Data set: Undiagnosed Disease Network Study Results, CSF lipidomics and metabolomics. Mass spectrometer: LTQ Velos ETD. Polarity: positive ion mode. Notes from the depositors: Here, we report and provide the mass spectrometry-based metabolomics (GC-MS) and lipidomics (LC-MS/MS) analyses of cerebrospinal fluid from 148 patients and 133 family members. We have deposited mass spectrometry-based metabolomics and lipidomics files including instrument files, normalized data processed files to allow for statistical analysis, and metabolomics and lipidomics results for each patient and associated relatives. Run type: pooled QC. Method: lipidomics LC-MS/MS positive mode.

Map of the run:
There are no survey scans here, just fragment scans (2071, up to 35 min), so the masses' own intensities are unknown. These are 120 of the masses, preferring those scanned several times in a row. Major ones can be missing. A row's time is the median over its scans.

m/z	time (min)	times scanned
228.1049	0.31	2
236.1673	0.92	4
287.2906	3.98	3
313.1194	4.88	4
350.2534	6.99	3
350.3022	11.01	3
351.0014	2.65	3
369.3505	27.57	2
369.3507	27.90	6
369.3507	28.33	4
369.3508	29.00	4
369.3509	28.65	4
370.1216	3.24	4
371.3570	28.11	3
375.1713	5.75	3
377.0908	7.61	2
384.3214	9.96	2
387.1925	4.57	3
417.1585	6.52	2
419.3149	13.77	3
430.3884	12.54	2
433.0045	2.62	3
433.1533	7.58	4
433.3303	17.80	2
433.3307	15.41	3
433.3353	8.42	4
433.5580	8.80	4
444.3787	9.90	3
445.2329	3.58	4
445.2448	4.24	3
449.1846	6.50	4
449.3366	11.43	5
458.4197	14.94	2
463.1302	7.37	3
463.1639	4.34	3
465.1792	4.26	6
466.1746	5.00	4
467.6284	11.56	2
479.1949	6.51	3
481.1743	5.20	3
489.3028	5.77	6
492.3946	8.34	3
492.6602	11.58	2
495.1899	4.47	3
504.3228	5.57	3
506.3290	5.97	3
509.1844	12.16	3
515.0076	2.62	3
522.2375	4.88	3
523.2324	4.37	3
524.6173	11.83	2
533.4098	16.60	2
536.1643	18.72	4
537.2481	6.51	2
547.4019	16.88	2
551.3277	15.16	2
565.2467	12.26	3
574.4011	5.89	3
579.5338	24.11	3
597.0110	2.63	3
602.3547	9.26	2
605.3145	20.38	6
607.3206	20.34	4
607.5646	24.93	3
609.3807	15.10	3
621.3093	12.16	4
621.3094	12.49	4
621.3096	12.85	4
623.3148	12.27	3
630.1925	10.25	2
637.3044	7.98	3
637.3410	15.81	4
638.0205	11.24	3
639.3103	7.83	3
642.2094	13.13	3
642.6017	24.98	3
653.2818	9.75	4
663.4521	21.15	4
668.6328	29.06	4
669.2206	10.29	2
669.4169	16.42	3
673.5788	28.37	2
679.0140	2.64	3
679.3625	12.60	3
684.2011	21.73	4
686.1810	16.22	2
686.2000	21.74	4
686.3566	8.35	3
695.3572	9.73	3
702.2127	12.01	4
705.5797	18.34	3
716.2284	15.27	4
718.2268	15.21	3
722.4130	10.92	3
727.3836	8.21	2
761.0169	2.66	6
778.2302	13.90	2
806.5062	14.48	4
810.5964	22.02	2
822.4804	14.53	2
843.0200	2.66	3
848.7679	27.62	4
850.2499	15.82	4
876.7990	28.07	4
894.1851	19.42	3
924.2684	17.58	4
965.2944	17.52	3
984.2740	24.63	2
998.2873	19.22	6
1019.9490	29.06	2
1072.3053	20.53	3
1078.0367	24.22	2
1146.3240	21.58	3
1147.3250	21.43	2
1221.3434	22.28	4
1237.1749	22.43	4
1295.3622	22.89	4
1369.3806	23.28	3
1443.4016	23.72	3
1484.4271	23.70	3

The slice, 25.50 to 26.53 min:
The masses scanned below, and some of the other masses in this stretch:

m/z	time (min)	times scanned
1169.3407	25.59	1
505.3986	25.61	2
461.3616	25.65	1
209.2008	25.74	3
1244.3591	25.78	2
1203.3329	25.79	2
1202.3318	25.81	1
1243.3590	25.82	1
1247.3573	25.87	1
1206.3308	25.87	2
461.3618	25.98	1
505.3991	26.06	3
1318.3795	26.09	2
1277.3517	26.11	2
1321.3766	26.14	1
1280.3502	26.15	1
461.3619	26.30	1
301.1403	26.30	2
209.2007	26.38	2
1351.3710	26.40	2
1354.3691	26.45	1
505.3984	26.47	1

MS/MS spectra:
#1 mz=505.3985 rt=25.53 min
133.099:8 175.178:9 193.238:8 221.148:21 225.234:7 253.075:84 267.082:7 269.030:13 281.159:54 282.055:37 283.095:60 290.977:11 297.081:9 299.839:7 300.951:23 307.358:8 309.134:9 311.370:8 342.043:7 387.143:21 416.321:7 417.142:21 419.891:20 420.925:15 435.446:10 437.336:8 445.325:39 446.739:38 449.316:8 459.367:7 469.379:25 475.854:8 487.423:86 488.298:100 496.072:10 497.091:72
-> Ion formula probably C30H53N2O4+. This scan alone may not settle the call.

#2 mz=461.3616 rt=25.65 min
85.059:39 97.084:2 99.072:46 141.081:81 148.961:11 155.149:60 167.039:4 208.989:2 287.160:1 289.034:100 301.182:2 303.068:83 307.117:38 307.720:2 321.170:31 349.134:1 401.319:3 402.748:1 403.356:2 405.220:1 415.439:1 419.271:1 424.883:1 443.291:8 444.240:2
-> Composition C29H49O4+; not identified further. This scan alone may not settle the call. Some main peaks are unassigned, so the spectrum may be mixed.

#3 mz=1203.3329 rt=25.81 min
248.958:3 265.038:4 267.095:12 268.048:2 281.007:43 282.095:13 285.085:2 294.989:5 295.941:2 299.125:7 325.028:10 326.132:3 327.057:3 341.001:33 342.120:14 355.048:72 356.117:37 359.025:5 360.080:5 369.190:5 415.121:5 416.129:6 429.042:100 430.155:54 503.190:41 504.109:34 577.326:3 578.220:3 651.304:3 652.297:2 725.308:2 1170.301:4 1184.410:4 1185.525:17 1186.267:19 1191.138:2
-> Reads as siloxane background ion. This scan alone may not settle the call. Confidence 0.93.

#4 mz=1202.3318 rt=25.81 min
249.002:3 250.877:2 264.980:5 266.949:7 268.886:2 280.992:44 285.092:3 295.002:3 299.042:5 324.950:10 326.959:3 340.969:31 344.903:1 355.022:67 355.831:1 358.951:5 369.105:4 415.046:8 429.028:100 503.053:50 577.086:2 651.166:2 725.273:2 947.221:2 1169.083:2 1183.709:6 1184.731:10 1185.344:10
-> Reads as siloxane background ion. This scan alone may not settle the call. Confidence 0.93.

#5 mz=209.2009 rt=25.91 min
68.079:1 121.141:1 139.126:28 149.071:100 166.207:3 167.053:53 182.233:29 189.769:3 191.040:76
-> Composition C13H25N2+; not identified further. This scan alone may not settle the call. Some main peaks are unassigned, so the spectrum may be mixed.

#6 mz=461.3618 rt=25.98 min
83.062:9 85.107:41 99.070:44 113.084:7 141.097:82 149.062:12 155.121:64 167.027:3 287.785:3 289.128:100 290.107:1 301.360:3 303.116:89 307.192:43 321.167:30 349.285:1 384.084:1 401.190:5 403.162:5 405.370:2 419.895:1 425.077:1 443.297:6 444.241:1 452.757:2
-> Ion formula probably C29H49O4+. This scan alone may not settle the call. Some main peaks are unassigned, so the spectrum may be mixed.

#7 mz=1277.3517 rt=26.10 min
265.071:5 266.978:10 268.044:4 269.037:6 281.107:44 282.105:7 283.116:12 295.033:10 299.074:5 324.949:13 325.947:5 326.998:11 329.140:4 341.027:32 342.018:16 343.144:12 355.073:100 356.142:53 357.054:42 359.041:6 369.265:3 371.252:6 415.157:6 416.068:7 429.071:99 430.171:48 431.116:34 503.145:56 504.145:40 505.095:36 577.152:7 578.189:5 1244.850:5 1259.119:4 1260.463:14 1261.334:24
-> Reads as siloxane background ion. This scan alone may not settle the call. Confidence 0.93.

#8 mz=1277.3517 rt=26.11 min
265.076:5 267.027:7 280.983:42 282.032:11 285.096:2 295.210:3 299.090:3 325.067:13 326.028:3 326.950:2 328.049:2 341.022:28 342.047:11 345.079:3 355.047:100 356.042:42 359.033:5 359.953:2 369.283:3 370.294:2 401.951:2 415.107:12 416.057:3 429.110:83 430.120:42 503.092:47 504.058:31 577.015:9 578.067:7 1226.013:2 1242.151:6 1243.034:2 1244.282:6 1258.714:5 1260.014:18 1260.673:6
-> Reads as siloxane background ion. This scan alone may not settle the call. Confidence 0.93.

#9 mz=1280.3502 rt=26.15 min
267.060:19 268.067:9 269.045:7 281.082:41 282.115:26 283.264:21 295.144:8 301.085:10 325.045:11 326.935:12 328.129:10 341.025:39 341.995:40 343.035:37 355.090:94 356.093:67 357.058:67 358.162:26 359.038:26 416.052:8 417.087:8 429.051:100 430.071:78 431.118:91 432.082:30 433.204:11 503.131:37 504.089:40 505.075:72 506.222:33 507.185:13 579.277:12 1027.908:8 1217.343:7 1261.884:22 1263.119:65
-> Reads as siloxane background ion. This scan alone may not settle the call. Confidence 0.93.

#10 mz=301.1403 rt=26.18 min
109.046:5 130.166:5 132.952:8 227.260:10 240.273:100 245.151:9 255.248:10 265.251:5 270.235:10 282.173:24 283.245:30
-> Ion formula probably C16H22NaO4+. This scan alone may not settle the call.

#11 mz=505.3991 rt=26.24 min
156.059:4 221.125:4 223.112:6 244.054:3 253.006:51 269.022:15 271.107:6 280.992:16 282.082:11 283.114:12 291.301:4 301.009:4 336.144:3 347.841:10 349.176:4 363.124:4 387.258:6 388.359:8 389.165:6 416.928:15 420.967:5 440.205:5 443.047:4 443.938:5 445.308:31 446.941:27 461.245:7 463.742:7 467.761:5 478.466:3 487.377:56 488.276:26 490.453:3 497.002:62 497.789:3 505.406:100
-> Reads as siloxane background ion. This scan alone may not settle the call. Confidence 0.93.

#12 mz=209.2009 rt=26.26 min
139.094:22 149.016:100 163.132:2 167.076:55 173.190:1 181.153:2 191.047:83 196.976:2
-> Composition C13H25N2+; not identified further. This scan alone may not settle the call. Some main peaks are unassigned, so the spectrum may be mixed.

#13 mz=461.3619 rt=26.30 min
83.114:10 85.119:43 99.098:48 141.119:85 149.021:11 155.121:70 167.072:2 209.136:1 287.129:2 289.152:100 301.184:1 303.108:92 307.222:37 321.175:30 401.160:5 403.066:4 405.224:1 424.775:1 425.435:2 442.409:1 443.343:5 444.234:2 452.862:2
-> Composition C29H49O4+; not identified further. This scan alone may not settle the call. Some main peaks are unassigned, so the spectrum may be mixed.

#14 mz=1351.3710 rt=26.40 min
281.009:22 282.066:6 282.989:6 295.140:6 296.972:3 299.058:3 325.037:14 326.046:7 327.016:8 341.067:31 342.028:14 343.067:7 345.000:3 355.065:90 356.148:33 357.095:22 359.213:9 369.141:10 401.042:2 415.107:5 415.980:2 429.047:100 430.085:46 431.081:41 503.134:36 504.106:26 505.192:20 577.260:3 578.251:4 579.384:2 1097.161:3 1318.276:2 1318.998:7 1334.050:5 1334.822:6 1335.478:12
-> Reads as siloxane background ion. This scan alone may not settle the call. Confidence 0.93.

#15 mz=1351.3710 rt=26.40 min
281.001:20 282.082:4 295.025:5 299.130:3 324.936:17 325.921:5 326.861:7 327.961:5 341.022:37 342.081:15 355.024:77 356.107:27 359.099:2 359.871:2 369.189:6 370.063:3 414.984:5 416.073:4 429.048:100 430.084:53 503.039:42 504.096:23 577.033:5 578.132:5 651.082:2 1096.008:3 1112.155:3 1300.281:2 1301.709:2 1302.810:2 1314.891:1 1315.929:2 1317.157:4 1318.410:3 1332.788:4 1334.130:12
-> Reads as siloxane background ion. This scan alone may not settle the call. Confidence 0.93.

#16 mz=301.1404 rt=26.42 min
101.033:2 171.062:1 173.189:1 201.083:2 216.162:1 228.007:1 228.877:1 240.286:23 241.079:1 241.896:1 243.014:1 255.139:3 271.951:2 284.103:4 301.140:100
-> Composition C16H22NaO4+; not identified further. This ion alone may not settle the call.

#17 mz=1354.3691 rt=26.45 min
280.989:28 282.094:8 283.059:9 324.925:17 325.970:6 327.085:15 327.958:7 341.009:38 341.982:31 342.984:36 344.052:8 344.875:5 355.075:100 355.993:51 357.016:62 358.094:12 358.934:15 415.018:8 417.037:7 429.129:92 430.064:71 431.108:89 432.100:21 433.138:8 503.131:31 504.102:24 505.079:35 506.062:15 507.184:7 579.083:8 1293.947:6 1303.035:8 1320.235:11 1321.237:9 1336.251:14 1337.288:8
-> Reads as siloxane background ion. This scan alone may not settle the call. Confidence 0.93.

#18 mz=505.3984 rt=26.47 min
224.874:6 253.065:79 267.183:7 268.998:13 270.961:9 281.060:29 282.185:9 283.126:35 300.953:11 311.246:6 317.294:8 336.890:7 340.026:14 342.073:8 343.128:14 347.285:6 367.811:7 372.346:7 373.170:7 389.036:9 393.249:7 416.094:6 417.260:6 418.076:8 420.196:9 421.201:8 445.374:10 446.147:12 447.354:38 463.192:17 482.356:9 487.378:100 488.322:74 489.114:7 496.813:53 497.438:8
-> Ion formula probably C30H53N2O4+. This scan alone may not settle the call.

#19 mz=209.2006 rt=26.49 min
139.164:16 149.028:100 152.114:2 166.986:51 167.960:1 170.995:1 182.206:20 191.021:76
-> Composition C13H25N2+; not identified further. This scan alone may not settle the call. Some main peaks are unassigned, so the spectrum may be mixed.

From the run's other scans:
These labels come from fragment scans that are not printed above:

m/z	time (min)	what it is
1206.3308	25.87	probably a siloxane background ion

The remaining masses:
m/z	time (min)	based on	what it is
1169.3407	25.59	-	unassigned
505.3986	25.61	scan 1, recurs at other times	tentatively C30H53N2O4+ (perhaps background, or a peak's tail)
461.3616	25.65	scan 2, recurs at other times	probably C29H49O4+ (the spectrum may be mixed) (perhaps background, or a peak's tail)
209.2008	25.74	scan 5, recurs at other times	probably C13H25N2+ (the spectrum may be mixed) (perhaps background, or a peak's tail)
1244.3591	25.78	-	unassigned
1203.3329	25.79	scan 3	probably a siloxane background ion
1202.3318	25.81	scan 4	probably a siloxane background ion
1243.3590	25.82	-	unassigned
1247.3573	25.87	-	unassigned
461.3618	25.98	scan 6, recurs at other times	tentatively C29H49O4+ (the spectrum may be mixed) (perhaps background, or a peak's tail)
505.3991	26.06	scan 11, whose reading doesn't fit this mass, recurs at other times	unassigned (perhaps background, or a peak's tail)
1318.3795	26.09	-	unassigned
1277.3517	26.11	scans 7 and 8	probably a siloxane background ion
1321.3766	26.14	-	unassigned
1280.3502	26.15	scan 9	probably a siloxane background ion
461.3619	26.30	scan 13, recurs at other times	probably C29H49O4+ (the spectrum may be mixed) (perhaps background, or a peak's tail)
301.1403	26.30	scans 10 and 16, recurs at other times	tentatively C16H22NaO4+ (perhaps background, or a peak's tail)
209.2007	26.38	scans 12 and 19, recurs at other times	probably C13H25N2+ (the spectrum may be mixed) (perhaps background, or a peak's tail)
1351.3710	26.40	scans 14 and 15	probably a siloxane background ion
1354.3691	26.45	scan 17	probably a siloxane background ion
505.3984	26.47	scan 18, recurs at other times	tentatively C30H53N2O4+ (perhaps background, or a peak's tail)